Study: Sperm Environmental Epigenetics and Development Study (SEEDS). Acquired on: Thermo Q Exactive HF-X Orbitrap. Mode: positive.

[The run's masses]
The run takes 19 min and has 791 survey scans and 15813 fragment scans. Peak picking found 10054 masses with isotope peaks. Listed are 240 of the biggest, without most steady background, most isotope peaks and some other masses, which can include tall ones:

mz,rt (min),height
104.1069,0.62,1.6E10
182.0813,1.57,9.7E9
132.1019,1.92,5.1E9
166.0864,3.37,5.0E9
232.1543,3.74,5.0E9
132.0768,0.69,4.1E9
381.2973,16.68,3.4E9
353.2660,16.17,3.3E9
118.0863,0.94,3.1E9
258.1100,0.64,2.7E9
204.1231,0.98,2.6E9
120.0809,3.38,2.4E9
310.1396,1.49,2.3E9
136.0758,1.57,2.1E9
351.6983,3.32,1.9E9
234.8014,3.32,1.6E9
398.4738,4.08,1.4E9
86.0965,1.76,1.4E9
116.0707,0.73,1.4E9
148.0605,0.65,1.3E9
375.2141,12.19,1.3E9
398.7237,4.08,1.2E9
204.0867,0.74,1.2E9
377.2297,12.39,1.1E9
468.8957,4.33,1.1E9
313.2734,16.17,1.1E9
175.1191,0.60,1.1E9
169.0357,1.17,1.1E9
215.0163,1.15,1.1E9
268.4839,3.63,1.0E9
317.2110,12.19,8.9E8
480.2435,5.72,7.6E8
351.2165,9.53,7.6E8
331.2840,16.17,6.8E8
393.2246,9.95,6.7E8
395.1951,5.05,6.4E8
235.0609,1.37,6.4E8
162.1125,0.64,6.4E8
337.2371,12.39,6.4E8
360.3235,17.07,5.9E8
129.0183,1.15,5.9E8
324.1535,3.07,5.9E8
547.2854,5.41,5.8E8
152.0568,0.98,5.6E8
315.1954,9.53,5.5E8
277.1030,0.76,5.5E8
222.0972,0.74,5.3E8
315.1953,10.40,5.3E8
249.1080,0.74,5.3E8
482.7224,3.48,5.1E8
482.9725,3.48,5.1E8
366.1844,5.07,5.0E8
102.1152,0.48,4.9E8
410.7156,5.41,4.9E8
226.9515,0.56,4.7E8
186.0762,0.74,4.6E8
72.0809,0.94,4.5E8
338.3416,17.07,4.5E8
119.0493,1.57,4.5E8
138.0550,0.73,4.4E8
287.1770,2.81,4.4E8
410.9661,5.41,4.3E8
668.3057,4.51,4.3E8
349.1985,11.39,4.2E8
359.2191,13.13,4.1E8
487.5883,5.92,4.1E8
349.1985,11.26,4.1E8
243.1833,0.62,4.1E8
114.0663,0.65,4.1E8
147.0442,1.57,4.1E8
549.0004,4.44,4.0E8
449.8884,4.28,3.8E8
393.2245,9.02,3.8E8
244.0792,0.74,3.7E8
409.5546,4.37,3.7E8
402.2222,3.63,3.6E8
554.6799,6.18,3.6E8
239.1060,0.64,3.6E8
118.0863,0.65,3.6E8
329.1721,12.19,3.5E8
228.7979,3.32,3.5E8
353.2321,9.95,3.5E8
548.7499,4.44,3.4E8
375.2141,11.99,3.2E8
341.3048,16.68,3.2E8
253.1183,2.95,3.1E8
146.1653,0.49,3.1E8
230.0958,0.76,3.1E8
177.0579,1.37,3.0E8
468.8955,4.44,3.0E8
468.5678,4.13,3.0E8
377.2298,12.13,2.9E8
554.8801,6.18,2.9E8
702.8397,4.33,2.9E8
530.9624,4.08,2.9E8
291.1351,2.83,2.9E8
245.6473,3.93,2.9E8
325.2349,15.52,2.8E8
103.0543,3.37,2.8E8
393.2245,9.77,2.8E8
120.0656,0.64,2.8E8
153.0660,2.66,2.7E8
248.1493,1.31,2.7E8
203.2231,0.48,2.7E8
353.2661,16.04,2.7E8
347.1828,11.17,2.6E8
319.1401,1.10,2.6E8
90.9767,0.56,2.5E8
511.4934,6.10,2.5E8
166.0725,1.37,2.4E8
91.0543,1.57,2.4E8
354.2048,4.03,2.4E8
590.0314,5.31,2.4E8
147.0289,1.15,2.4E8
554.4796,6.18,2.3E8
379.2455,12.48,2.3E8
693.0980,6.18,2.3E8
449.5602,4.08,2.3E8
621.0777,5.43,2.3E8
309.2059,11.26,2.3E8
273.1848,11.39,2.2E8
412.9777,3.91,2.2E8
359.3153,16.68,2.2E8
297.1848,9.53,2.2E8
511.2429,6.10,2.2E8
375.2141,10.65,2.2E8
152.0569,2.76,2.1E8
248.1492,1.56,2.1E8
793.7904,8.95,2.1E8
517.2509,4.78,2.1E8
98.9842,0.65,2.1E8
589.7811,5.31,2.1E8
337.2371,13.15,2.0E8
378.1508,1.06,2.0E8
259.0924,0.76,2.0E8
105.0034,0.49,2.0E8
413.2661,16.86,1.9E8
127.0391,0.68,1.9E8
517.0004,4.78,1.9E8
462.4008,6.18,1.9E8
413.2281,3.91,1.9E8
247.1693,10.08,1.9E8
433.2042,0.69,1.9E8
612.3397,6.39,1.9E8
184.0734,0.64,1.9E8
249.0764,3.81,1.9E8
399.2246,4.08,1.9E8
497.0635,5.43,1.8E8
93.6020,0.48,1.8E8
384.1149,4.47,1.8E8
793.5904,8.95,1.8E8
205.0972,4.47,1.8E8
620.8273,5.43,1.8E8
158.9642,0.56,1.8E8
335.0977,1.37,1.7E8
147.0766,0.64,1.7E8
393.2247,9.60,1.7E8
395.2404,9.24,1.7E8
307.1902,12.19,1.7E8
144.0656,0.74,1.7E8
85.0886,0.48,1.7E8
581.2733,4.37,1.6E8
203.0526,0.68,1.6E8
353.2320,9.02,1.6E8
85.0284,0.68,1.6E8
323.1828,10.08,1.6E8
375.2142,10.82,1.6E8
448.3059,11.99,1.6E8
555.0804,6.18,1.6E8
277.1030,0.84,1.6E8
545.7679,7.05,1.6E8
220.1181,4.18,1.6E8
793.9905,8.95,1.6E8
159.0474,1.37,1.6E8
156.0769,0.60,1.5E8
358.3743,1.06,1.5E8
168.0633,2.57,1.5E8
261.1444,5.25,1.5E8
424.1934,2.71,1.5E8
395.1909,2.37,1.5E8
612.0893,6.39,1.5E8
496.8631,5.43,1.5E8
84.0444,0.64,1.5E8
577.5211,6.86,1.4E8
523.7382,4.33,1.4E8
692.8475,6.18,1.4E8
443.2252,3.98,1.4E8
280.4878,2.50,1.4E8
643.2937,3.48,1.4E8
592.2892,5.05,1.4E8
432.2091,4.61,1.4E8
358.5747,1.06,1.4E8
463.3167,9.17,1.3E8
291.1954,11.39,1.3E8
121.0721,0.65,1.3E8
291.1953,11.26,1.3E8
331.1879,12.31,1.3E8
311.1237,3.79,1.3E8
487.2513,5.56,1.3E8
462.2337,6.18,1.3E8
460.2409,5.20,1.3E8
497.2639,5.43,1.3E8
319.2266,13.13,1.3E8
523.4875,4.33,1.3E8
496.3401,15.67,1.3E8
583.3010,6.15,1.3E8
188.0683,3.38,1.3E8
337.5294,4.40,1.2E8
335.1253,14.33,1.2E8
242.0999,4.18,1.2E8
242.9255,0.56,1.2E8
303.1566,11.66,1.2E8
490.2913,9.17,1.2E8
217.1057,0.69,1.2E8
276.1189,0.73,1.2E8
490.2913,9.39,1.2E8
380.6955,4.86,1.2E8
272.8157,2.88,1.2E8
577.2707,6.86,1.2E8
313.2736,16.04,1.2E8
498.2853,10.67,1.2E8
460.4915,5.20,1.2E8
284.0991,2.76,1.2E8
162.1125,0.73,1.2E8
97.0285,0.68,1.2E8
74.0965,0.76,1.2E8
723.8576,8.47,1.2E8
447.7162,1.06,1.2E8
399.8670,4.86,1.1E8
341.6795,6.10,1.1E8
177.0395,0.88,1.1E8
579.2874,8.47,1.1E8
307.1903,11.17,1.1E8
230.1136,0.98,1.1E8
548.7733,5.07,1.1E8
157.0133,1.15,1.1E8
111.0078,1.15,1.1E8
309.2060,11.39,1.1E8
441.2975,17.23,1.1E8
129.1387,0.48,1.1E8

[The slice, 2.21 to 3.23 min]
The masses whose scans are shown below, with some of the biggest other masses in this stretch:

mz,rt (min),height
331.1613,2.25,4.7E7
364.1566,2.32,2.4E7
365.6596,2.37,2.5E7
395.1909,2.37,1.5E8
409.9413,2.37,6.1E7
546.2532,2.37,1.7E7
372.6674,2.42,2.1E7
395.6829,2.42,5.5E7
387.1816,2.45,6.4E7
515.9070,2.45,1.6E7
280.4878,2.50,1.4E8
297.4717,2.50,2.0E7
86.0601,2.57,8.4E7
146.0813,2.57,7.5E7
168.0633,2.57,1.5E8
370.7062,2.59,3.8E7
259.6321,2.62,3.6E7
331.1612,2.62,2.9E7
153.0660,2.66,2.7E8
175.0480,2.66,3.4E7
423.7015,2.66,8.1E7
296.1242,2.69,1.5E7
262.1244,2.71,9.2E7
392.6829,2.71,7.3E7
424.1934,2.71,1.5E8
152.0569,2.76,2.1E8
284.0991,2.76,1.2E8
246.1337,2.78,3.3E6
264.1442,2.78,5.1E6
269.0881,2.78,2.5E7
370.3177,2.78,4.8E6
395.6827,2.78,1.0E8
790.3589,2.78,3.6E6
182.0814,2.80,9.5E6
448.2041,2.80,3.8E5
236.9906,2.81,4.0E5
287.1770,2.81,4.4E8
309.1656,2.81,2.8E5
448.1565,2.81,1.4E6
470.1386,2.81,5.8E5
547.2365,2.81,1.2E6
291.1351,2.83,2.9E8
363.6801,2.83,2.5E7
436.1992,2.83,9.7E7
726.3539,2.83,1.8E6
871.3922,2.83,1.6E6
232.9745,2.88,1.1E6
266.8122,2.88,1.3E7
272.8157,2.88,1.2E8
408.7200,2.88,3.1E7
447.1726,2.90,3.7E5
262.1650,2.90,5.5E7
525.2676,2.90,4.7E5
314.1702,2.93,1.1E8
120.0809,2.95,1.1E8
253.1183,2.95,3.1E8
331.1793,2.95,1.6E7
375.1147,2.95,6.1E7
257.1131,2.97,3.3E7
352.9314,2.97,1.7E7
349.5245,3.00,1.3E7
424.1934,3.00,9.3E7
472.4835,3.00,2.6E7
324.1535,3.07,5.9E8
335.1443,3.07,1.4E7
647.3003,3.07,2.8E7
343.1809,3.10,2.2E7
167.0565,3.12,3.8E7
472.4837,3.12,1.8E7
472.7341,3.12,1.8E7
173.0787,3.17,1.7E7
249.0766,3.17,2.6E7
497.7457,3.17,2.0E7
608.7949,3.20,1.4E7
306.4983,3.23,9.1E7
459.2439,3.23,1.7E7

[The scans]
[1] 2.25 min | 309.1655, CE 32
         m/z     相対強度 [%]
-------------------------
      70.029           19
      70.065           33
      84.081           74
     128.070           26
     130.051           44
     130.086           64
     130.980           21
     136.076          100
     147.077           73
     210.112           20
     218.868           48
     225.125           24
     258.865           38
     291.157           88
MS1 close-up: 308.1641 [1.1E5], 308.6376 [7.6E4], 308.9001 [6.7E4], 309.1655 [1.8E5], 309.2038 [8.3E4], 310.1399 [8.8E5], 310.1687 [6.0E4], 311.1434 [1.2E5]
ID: Fragments with one fitting formula: 147.077 C5H11N2O3+, 130.086 C6H12NO2+, 128.070 C6H10NO2+, 84.081 C5H10N+, 70.065 C4H8N+, 70.029 C3H4NO+. No confident formula. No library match. The spectrum may be mixed.

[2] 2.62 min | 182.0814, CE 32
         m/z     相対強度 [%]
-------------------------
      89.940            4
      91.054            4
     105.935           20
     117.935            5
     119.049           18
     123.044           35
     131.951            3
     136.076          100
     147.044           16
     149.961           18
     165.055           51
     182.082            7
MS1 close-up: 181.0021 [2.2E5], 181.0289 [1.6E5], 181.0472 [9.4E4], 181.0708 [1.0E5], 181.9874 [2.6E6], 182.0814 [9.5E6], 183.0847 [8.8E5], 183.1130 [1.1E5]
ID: Tyrosine, C9H11NO3, [M+H]+, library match (level 2). SMILES Oc1ccc(CC(N)C(=O)O)cc1 A positional isomer or stereoisomer could give the same spectrum.
Peak formulas, by exact mass:
  91.054 = C7H7+ (loss of C2H5NO3)
  119.049 = C8H7O+ (loss of CH5NO2)
  123.044 = C7H7O2+ (loss of C2H5NO)
  136.076 = C8H10NO+ (loss of CH2O2)
  147.044 = C9H7O2+ (loss of H2O + NH3)
  165.055 = C9H9O3+ (loss of NH3)
  182.082 = C9H12NO3+ (precursor)

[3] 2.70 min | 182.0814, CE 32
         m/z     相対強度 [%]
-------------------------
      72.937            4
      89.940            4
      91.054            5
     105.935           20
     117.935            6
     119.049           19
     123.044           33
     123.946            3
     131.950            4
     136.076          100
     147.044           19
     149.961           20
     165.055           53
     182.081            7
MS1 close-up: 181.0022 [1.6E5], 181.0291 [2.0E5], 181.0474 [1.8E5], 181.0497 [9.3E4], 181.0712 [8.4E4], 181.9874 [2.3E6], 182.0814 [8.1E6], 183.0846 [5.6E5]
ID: Putatively Tyrosine (C9H11NO3, [M+H]+): c1cc(O)ccc1CC(N)C(=O)O.
Peak formulas, by exact mass:
  91.054 = C7H7+ (loss of C2H5NO3)
  119.049 = C8H7O+ (loss of CH5NO2)
  123.044 = C7H7O2+ (loss of C2H5NO)
  136.076 = C8H10NO+ (loss of CH2O2)
  147.044 = C9H7O2+ (loss of H2O + NH3)
  165.055 = C9H9O3+ (loss of NH3)
  182.081 = C9H12NO3+ (precursor)

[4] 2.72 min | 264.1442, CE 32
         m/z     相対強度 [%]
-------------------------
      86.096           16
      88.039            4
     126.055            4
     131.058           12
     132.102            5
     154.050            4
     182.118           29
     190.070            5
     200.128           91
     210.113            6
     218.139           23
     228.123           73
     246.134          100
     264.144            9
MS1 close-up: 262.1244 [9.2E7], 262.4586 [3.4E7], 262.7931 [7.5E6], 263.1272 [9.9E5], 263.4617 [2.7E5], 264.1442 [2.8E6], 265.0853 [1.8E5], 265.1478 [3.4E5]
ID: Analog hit: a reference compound | CC(C)CC(NC(C=O)C(O)C(O)C(O)CO)C(=O)O | [M+H]+ | delta -30.0106 | -CH2O. Formula C11H21NO6, [M+H]+. Treat the relationship as a lead only.
Peak formulas, by exact mass:
  86.096 = C5H12N+ (loss of C6H10O6)
  88.039 = C3H6NO2+ (loss of C8H16O4)
  126.055 = C6H8NO2+
  132.102 = C6H14NO2+ (loss of C5H8O4)
  182.118 = C10H16NO2+
  190.070 = C7H12NO5+ (loss of C4H10O)
  200.128 = C10H18NO3+ (loss of CH2O2 + H2O)
  210.113 = C11H16NO3+ (loss of 3 H2O)
  218.139 = C10H20NO4+ (loss of CH2O2)
  228.123 = C11H18NO4+ (loss of 2 H2O)
  246.134 = C11H20NO5+ (loss of H2O)
  264.144 = C11H22NO6+ (precursor)

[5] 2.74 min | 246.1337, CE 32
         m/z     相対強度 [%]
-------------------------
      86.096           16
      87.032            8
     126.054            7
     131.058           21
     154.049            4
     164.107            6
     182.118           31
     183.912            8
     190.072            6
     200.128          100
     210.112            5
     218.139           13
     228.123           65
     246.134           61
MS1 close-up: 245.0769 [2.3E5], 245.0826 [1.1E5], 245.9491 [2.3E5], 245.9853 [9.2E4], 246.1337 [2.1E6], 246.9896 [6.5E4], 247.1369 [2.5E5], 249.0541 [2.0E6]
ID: Appears at about the same time as scan 4, and together they fit one molecule, C11H21NO6, as [M+H]+ there and [M+H-H2O]+ here. The ion is then C11H20NO5+.
Peak formulas, by exact mass:
  86.096 = C5H12N+ (loss of C6H8O5)
  164.107 = C10H14NO+
  182.118 = C10H16NO2+ (loss of CH2O2 + H2O)
  190.072 = C7H12NO5+ (loss of C4H8)
  200.128 = C10H18NO3+ (loss of CH2O2)
  210.112 = C11H16NO3+ (loss of 2 H2O)
  218.139 = C10H20NO4+ (loss of CO)
  228.123 = C11H18NO4+ (loss of H2O)
  246.134 = C11H20NO5+ (precursor)

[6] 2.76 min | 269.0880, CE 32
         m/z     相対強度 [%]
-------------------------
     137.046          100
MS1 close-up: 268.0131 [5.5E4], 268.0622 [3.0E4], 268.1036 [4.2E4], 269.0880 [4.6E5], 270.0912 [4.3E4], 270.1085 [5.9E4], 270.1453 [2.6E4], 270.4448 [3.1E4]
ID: Ion formula C10H13N4O5+; adduct and structure open. (p = 1.00).
Candidates for C10H12N4O5 [M+H]+, with the chance of each:
  Inosine, O=c1nc[nH]c2c1ncn2C1OC(CO)C(O)C1O, p=0.16
  Allopurinol riboside, OCC1OC(n2ncc3c(O)ncnc32)C(O)C1O, p=0.06
  not listed, p=0.78
Peak formulas, by exact mass:
  137.046 = C5H5N4O+ (loss of C5H8O4)

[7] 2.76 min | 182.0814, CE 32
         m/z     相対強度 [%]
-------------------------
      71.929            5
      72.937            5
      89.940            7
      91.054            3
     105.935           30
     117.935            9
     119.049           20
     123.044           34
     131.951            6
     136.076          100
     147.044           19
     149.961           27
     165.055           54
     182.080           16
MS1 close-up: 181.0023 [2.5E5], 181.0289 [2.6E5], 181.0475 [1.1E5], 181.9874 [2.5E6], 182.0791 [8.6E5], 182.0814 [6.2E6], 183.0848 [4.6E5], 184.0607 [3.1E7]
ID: Ion formula C9H12NO3+; adduct and structure open. Possibly formed in the source. (p = 1.00).
Peak formulas, by exact mass:
  119.049 = C8H7O+ (loss of CH5NO2)
  123.044 = C7H7O2+ (loss of C2H5NO)
  136.076 = C8H10NO+ (loss of CH2O2)
  147.044 = C9H7O2+ (loss of H2O + NH3)
  165.055 = C9H9O3+ (loss of NH3)
  182.080 = C9H12NO3+ (precursor)

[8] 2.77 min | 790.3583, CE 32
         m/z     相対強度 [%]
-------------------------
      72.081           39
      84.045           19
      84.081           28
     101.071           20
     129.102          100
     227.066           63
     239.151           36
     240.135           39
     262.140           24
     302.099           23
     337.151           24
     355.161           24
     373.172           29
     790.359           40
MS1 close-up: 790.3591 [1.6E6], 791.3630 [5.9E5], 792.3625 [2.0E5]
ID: Likely formula C31H51N9O15 ([M+H]+, ion C31H52N9O15+). (p = 0.94).
Peak formulas, by exact mass:
  72.081 = C4H10N+
  84.045 = C4H6NO+
  84.081 = C5H10N+
  101.071 = C4H9N2O+
  129.102 = C6H13N2O+
  227.066 = C9H11N2O5+
  239.151 = C11H19N4O2+
  240.135 = C11H18N3O3+
  262.140 = C10H20N3O5+
  302.099 = C11H16N3O7+
  790.359 = C31H52N9O15+ (precursor)

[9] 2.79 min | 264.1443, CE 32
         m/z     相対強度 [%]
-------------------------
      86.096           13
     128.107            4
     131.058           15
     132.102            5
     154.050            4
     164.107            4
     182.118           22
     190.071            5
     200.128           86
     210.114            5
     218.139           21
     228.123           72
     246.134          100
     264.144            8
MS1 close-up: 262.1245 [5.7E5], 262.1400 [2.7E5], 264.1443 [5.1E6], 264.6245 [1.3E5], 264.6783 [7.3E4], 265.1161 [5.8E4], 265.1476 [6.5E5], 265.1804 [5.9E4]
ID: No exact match. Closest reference: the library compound, CC(C)CC(NC(C=O)C(O)C(O)C(O)CO)C(=O)O ([M+H]+ 294.1547), shifted by -30.0106 (-CH2O). Formula C11H21NO6, [M+H]+. The scaffold is a hypothesis.
Peak formulas, by exact mass:
  86.096 = C5H12N+ (loss of C6H10O6)
  128.107 = C7H14NO+ (loss of C4H8O5)
  132.102 = C6H14NO2+ (loss of C5H8O4)
  164.107 = C10H14NO+
  182.118 = C10H16NO2+
  190.071 = C7H12NO5+ (loss of C4H10O)
  200.128 = C10H18NO3+ (loss of CH2O2 + H2O)
  218.139 = C10H20NO4+ (loss of CH2O2)
  228.123 = C11H18NO4+ (loss of 2 H2O)
  246.134 = C11H20NO5+ (loss of H2O)
  264.144 = C11H22NO6+ (precursor)

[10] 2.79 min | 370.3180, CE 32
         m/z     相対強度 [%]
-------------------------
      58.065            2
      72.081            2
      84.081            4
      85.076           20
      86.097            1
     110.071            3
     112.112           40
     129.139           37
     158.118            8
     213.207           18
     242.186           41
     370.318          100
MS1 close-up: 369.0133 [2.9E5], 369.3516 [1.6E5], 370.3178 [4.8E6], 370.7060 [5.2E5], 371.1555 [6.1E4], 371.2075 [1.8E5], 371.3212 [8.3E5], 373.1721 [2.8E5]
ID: Tentative formulas, best first: C19H40N5O2+, score 0.88. If right, neutral C19H39N5O2, [M+H]+. If C19H40N5O2+: assigned product ions: 242.186 C12H24N3O2+, 213.207 C11H25N4+, 158.118 C8H16NO2+, 129.139 C7H17N2+, 112.112 C7H14N+, 110.071 C5H8N3+, 85.076 C4H9N2+, 84.081 C5H10N+, 72.081 C4H10N+, 58.065 C3H8N+. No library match.

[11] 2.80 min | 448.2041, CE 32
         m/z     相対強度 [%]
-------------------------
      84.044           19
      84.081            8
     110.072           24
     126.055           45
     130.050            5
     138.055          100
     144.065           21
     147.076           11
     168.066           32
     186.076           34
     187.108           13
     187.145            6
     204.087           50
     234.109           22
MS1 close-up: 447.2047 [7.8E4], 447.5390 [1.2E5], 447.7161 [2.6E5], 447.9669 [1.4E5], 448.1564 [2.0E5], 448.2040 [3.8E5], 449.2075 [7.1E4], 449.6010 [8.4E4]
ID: Best ion formula, uncertain: C17H30N5O9+. (p = 0.59) The spectrum may be mixed.
Peak formulas, by exact mass:
  84.044 = C4H6NO+
  84.081 = C5H10N+
  110.072 = C5H8N3+
  126.055 = C6H8NO2+
  130.050 = C5H8NO3+
  138.055 = C7H8NO2+
  144.065 = C6H10NO3+
  147.076 = C5H11N2O3+
  168.066 = C8H10NO3+
  186.076 = C8H12NO4+
  187.108 = C8H15N2O3+
  187.145 = C9H19N2O2+
  204.087 = C8H14NO5+
  234.109 = C8H16N3O5+

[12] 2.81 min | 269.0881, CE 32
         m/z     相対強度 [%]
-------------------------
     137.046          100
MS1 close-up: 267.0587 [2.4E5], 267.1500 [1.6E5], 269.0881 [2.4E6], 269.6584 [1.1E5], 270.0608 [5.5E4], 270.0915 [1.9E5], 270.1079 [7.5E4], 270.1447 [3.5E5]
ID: Ion formula C10H13N4O5+; adduct and structure open. (p = 1.00).
Candidates for C10H12N4O5 [M+H]+, with the chance of each:
  Inosine, O=c1nc[nH]c2c1ncn2C1OC(CO)C(O)C1O, p=0.16
  Allopurinol riboside, OCC1OC(n2ncc3c(O)ncnc32)C(O)C1O, p=0.07
  not listed, p=0.77
Peak formulas, by exact mass:
  137.046 = C5H5N4O+ (loss of C5H8O4)

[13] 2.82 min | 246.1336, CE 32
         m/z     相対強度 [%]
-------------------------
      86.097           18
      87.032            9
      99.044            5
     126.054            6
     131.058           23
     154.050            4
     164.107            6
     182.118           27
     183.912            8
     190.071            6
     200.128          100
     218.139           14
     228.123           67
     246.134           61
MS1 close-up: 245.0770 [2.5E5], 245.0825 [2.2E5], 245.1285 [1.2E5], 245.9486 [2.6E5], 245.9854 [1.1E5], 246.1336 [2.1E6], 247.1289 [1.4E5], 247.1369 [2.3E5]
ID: Comes out with scan 4, and together they fit one molecule, C11H21NO6, as [M+H]+ there and [M+H-H2O]+ here. So this ion is probably C11H20NO5+.
Peak formulas, by exact mass:
  86.097 = C5H12N+ (loss of C6H8O5)
  99.044 = C5H7O2+ (loss of C6H13NO3)
  164.107 = C10H14NO+
  182.118 = C10H16NO2+ (loss of CH2O2 + H2O)
  190.071 = C7H12NO5+ (loss of C4H8)
  200.128 = C10H18NO3+ (loss of CH2O2)
  218.139 = C10H20NO4+ (loss of CO)
  228.123 = C11H18NO4+ (loss of H2O)
  246.134 = C11H20NO5+ (precursor)

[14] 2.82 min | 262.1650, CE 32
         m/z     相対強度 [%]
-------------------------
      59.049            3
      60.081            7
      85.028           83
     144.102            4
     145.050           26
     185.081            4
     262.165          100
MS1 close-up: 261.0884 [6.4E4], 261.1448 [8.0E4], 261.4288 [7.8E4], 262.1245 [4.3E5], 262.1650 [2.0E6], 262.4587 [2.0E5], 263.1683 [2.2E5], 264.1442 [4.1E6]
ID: Level 3: CAR 5:0;O | C12H23NO5 | [M+H]+.
Peak formulas, by exact mass:
  59.049 = C3H7O+
  60.081 = C3H10N+
  85.028 = C4H5O2+ (loss of C8H19NO3)
  144.102 = C7H14NO2+ (loss of C5H10O3)
  145.050 = C6H9O4+ (loss of C6H15NO)
  185.081 = C9H13O4+
  262.165 = C12H24NO5+ (precursor)

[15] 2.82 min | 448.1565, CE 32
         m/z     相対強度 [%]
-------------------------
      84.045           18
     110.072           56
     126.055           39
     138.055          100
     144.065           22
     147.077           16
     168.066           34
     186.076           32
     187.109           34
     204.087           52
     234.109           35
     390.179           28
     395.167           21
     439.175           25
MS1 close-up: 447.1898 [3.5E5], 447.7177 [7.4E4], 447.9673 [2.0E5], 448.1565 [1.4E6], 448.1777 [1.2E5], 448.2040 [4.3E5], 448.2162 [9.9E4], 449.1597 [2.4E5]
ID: Best ion formula, uncertain: C17H26N3O11+. (p = 0.61).
Peak formulas, by exact mass:
  84.045 = C4H6NO+
  110.072 = C5H8N3+
  126.055 = C6H8NO2+
  138.055 = C7H8NO2+
  144.065 = C6H10NO3+
  147.077 = C5H11N2O3+
  168.066 = C8H10NO3+
  186.076 = C8H12NO4+
  187.109 = C8H15N2O3+
  204.087 = C8H14NO5+
  234.109 = C8H16N3O5+

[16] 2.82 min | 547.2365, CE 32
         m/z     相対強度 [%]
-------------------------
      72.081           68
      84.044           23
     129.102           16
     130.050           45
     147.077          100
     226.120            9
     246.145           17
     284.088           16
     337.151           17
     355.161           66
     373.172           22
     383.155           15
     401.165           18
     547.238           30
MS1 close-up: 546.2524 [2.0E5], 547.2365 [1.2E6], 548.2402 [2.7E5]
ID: Likely formula C21H34N6O11 ([M+H]+, ion C21H35N6O11+). (p = 0.95).
Candidates for C21H34N6O11 [M+H]+, with the chance of each:
  CC(C)C(NC(=O)CNC(=O)C(CC(=O)O)NC(=O)C(N)CCC(=O)O)C(=O)NC(CCC(N)=O)C(=O)O (in silico), p=0.13
  not listed, p=0.87
Peak formulas, by exact mass:
  72.081 = C4H10N+
  84.044 = C4H6NO+
  129.102 = C6H13N2O+
  130.050 = C5H8NO3+
  147.077 = C5H11N2O3+
  226.120 = C10H16N3O3+
  246.145 = C10H20N3O4+
  284.088 = C11H14N3O6+
  373.172 = C15H25N4O7+ (loss of C6H10N2O4)
  383.155 = C15H27O11+ (loss of C6H8N6)
  547.238 = C21H35N6O11+ (precursor)

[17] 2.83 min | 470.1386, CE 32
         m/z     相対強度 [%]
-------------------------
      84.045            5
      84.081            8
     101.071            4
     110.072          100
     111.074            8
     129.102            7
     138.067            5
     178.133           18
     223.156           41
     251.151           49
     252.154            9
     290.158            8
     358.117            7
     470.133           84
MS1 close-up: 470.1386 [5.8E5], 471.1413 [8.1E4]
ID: Fragments with one fitting formula: 129.102 C6H13N2O+, 110.072 C5H8N3+, 84.081 C5H10N+. Tentative formulas, best first: C21H26ClN5NaO2S+, score 0.09. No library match.

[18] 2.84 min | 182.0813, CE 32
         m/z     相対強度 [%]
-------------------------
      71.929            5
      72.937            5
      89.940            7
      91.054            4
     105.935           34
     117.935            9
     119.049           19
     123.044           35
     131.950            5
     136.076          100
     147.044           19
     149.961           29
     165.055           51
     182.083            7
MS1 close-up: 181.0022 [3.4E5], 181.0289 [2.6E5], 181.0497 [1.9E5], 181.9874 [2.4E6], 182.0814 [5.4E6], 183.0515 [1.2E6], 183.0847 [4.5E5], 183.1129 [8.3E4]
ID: C9H11NO3, seen as [M+H]+; assigned to Tyrosine, NC(Cc1ccc(O)cc1)C(=O)O. (p = 1.00). Likely class: Carboxylic acids and derivatives.
Candidates for C9H11NO3 [M+H]+, with the chance of each:
  Tyrosine, NC(Cc1ccc(O)cc1)C(=O)O, p=1.00
  not listed, p=0.00
Peak formulas, by exact mass:
  91.054 = C7H7+ benzyl/tropylium
  119.049 = C8H7O+ (loss of CH5NO2)
  123.044 = C7H7O2+ (loss of C2H5NO)
  136.076 = C8H10NO+ tyrosine immonium
  147.044 = C9H7O2+ (loss of H2O + NH3)
  165.055 = C9H9O3+ (loss of NH3)
  182.083 = C9H12NO3+ (precursor)

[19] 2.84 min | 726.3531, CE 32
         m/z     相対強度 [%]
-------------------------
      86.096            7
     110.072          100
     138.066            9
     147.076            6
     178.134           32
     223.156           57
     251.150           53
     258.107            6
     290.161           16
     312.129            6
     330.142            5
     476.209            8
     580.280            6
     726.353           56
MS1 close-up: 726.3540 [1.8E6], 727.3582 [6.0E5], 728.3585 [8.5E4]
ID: Likely formula C29H47N11O11 ([M+H]+, ion C29H48N11O11+). (p = 0.99). Likely class: Polypeptides.
Candidates for C29H47N11O11 [M+H]+, with the chance of each:
  CC(C)CC(NC(=O)C(N)Cc1cnc[nH]1)C(=O)NCC(=O)NCC(=O)NC(CO)C(=O)NC(CCC(N)=O)C(=O)NC(CCC(N)=O)C(=O)O (in silico), p=0.11
  not listed, p=0.89
Peak formulas, by exact mass:
  86.096 = C5H12N+
  110.072 = C5H8N3+
  138.066 = C6H8N3O+
  178.134 = C10H16N3+
  223.156 = C11H19N4O+
  251.150 = C12H19N4O2+
  290.161 = C14H20N5O2+
  312.129 = C11H22NO9+
  580.280 = C19H38N11O10+ (loss of C10H10O)
  726.353 = C29H48N11O11+ (precursor)

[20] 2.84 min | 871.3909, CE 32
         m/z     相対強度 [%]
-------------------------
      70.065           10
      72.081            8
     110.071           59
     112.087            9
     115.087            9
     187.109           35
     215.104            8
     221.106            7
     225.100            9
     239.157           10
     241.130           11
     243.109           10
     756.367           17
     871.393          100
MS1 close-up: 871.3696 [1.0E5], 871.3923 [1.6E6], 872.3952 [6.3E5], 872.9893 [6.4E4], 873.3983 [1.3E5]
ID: Fragments with one fitting formula: 115.087 C5H11N2O+, 112.087 C5H10N3+, 110.071 C5H8N3+, 72.081 C4H10N+, 70.065 C4H8N+. No confident formula. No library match.

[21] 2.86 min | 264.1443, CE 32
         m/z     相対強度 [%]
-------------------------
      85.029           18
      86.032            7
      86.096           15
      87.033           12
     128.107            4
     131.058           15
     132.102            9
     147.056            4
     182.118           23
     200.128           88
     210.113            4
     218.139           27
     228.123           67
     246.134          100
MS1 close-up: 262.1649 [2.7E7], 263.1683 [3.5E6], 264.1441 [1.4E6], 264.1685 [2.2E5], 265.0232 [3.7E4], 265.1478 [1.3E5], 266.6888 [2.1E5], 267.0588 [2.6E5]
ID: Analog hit: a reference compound | CC(C)CC(NC(C=O)C(O)C(O)C(O)CO)C(=O)O | [M+H]+ | delta -30.0106 | -CH2O. That gives C11H21NO6 ([M+H]+). The scaffold is a hypothesis.
Peak formulas, by exact mass:
  85.029 = C4H5O2+ (loss of C7H17NO4)
  86.096 = C5H12N+ (loss of C6H10O6)
  128.107 = C7H14NO+ (loss of C4H8O5)
  132.102 = C6H14NO2+ (loss of C5H8O4)
  182.118 = C10H16NO2+
  200.128 = C10H18NO3+ (loss of CH2O2 + H2O)
  210.113 = C11H16NO3+ (loss of 3 H2O)
  218.139 = C10H20NO4+ (loss of CH2O2)
  228.123 = C11H18NO4+ (loss of 2 H2O)
  246.134 = C11H20NO5+ (loss of H2O)

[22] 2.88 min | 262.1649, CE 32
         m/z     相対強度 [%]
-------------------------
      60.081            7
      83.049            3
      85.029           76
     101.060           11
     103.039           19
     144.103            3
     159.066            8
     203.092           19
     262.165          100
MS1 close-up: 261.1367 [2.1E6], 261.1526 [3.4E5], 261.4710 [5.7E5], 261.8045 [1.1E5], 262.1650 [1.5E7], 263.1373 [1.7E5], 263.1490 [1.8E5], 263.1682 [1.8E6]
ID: Lipid: CAR 5:0;O (C12H23NO5, [M+H]+).
Peak formulas, by exact mass:
  60.081 = C3H10N+
  83.049 = C5H7O+ (loss of C7H17NO4)
  85.029 = C4H5O2+ (loss of C8H19NO3)
  101.060 = C5H9O2+ (loss of C7H15NO3)
  103.039 = C4H7O3+ (loss of C8H17NO2)
  159.066 = C7H11O4+ (loss of C5H13NO)
  203.092 = C9H15O5+ (loss of C3H9N)
  262.165 = C12H24NO5+ (precursor)

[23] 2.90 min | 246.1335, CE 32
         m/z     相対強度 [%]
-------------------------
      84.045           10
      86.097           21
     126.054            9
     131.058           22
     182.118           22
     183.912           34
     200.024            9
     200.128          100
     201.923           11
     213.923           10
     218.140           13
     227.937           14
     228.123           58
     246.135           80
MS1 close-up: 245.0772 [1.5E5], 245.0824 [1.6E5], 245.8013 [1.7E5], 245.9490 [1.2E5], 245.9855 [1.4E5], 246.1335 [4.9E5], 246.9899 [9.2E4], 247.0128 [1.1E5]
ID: Elutes with scan 4, and the two masses fit one molecule, C11H21NO6, as [M+H]+ there and [M+H-H2O]+ here. So this ion is probably C11H20NO5+.
Peak formulas, by exact mass:
  84.045 = C4H6NO+ (loss of C7H14O4)
  86.097 = C5H12N+ (loss of C6H8O5)
  126.054 = C6H8NO2+ (loss of C5H12O3)
  182.118 = C10H16NO2+ (loss of CH2O2 + H2O)
  200.128 = C10H18NO3+ (loss of CH2O2)
  218.140 = C10H20NO4+ (loss of CO)
  228.123 = C11H18NO4+ (loss of H2O)
  246.135 = C11H20NO5+ (precursor)

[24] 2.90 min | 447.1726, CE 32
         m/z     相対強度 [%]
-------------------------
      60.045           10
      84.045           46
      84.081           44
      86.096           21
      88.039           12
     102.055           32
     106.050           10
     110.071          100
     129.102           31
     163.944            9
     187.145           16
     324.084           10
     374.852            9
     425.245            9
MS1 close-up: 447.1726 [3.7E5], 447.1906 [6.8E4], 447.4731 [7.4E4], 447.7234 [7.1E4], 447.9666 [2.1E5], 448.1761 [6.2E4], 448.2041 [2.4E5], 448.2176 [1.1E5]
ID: Likely formula C17H26N4O10 ([M+H]+, ion C17H27N4O10+). A better scan would help confirm this. (p = 0.77) The spectrum may be mixed.
Peak formulas, by exact mass:
  60.045 = C2H6NO+
  84.045 = C4H6NO+
  84.081 = C5H10N+
  86.096 = C5H12N+
  88.039 = C3H6NO2+
  102.055 = C4H8NO2+
  106.050 = C3H8NO3+
  110.071 = C5H8N3+
  129.102 = C6H13N2O+
  187.145 = C9H19N2O2+

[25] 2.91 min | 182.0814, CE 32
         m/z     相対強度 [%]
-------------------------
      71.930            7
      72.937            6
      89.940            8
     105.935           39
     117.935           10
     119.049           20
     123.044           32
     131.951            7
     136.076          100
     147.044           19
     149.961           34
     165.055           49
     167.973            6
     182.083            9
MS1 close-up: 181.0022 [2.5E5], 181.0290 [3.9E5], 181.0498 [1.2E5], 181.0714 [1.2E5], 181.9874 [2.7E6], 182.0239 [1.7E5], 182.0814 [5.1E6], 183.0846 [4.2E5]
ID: C9H11NO3, seen as [M+H]+; assigned to Tyrosine, NC(Cc1ccc(O)cc1)C(=O)O. (p = 1.00).
Candidates for C9H11NO3 [M+H]+, with the chance of each:
  Tyrosine, NC(Cc1ccc(O)cc1)C(=O)O, p=1.00
  not listed, p=0.00
Peak formulas, by exact mass:
  119.049 = C8H7O+ (loss of CH5NO2)
  123.044 = C7H7O2+ (loss of C2H5NO)
  136.076 = C8H10NO+ tyrosine immonium
  147.044 = C9H7O2+ (loss of H2O + NH3)
  165.055 = C9H9O3+ (loss of NH3)
  182.083 = C9H12NO3+ (precursor)

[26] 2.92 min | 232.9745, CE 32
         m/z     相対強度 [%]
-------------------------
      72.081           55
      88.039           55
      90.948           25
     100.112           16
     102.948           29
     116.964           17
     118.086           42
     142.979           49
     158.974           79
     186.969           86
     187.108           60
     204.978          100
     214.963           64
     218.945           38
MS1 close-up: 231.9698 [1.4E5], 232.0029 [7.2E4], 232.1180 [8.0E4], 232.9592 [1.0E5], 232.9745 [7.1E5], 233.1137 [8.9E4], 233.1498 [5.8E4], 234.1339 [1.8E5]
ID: Precursor loses CH2O2 to 186.969, C2H2O3 to 158.974. No confident formula. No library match.

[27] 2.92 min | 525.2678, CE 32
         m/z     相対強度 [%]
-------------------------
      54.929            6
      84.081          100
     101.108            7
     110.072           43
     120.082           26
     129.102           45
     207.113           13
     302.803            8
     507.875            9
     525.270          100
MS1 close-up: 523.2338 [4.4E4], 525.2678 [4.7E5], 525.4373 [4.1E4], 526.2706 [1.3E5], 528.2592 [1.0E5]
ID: Fragments with one fitting formula: 129.102 C6H13N2O+, 110.072 C5H8N3+, 101.108 C5H13N2+, 84.081 C5H10N+. No confident formula. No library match.

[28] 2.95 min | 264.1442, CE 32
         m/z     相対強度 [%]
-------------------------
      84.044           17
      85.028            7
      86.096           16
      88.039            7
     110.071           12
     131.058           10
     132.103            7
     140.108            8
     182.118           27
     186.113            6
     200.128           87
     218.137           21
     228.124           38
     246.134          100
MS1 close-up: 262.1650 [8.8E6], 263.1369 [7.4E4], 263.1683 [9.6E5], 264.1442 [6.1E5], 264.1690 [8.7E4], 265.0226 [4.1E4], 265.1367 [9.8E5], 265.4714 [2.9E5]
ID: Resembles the [M+H]+ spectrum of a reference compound (CC(C)CC(NC(C=O)C(O)C(O)C(O)CO)C(=O)O, m/z 294.1547); the precursor differs by -CH2O. Ion C11H22NO6+, neutral C11H21NO6. The scaffold is a hypothesis.
Peak formulas, by exact mass:
  84.044 = C4H6NO+ (loss of C7H16O5)
  85.028 = C4H5O2+ (loss of C7H17NO4)
  86.096 = C5H12N+ (loss of C6H10O6)
  88.039 = C3H6NO2+ (loss of C8H16O4)
  132.103 = C6H14NO2+ (loss of C5H8O4)
  140.108 = C8H14NO+ (loss of C3H8O5)
  182.118 = C10H16NO2+
  186.113 = C9H16NO3+ (loss of C2H6O3)
  200.128 = C10H18NO3+ (loss of CH2O2 + H2O)
  228.124 = C11H18NO4+ (loss of 2 H2O)
  246.134 = C11H20NO5+ (loss of H2O)

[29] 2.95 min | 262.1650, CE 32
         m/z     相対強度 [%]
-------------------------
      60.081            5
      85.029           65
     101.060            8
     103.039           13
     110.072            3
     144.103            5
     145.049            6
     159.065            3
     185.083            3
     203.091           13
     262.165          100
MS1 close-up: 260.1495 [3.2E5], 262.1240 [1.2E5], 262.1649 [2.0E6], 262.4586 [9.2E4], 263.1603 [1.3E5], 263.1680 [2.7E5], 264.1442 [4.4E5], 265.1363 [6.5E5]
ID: Level 3: CAR 5:0;O | C12H23NO5 | [M+H]+. Only the carbons, unsaturation and extra oxygens of the chain are known.
Peak formulas, by exact mass:
  60.081 = C3H10N+
  85.029 = C4H5O2+ (loss of C8H19NO3)
  101.060 = C5H9O2+ (loss of C7H15NO3)
  103.039 = C4H7O3+ (loss of C8H17NO2)
  144.103 = C7H14NO2+ (loss of C5H10O3)
  145.049 = C6H9O4+ (loss of C6H15NO)
  159.065 = C7H11O4+ (loss of C5H13NO)
  203.091 = C9H15O5+ (loss of C3H9N)
  262.165 = C12H24NO5+ (precursor)

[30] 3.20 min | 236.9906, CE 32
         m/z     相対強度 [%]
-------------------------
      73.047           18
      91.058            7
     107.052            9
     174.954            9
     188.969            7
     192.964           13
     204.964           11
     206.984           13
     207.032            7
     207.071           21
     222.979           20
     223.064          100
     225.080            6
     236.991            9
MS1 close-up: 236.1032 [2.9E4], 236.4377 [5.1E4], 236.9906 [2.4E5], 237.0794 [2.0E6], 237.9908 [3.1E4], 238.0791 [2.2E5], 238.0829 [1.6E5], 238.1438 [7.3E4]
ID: Likely siloxane background ion. (p = 0.95) The spectrum may be mixed.

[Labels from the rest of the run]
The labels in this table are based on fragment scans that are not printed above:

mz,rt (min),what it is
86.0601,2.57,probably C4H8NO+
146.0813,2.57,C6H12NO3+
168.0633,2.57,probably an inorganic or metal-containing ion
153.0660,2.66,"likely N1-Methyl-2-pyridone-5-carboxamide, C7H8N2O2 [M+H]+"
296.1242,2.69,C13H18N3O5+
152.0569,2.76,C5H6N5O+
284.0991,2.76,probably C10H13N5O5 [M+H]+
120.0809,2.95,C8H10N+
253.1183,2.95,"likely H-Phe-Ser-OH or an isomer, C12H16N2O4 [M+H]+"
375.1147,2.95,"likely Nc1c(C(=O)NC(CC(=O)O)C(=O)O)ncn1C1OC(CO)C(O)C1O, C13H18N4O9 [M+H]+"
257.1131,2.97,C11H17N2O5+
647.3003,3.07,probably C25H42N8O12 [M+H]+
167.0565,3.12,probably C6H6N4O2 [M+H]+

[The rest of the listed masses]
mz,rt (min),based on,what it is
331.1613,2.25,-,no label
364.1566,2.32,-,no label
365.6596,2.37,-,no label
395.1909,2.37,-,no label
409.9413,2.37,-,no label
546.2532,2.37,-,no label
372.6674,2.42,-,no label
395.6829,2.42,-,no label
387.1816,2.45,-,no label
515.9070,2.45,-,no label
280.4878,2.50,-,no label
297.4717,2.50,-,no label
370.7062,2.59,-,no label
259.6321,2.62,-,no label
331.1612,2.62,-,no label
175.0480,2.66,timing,probably [M+Na]+ of the molecule that gives 153.0660 (likely N1-Methyl-2-pyridone-5-carboxamide)
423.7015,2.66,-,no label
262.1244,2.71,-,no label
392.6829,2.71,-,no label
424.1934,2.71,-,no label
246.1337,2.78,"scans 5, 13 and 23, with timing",probably [M+H-H2O]+ of the molecule that gives 264.1442 (C11H21NO6)
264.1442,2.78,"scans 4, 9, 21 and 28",probably C11H21NO6 [M+H]+
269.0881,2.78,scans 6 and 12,C10H13N4O5+
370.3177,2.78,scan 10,no label
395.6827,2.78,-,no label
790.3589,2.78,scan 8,probably C31H51N9O15 [M+H]+
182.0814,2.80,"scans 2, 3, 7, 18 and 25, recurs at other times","putatively Tyrosine, C9H11NO3 [M+H]+ (perhaps background, or a peak's tail)"
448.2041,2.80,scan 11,tentatively C17H30N5O9+ (the spectrum may be mixed)
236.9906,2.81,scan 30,probably a siloxane background ion
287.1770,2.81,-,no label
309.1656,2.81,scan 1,no label
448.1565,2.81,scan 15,tentatively C17H26N3O11+
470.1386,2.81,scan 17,no label
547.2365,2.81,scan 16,probably C21H34N6O11 [M+H]+
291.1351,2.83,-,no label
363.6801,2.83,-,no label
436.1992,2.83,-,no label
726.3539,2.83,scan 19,probably C29H47N11O11 [M+H]+
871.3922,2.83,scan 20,no label
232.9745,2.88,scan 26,no label
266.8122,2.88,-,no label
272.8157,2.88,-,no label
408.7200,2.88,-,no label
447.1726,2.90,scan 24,probably C17H26N4O10 [M+H]+ (the spectrum may be mixed)
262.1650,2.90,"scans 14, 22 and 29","CAR 5:0;O, C12H23NO5 [M+H]+"
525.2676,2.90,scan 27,no label
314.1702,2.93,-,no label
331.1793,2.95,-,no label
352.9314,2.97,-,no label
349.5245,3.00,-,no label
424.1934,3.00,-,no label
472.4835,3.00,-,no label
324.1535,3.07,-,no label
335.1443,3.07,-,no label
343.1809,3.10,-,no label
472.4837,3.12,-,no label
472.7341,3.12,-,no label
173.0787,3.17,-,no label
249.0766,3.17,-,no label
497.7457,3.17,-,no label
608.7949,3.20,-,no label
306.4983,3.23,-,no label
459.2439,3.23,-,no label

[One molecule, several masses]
- At 2.66 min, 2 masses probably come from one molecule, likely N1-Methyl-2-pyridone-5-carboxamide (C7H8N2O2): 153.0660 [M+H]+ and 175.0480 [M+Na]+.
- At 2.78 min, 2 masses probably come from one molecule, C11H21NO6: 264.1442 [M+H]+ and 246.1337 [M+H-H2O]+.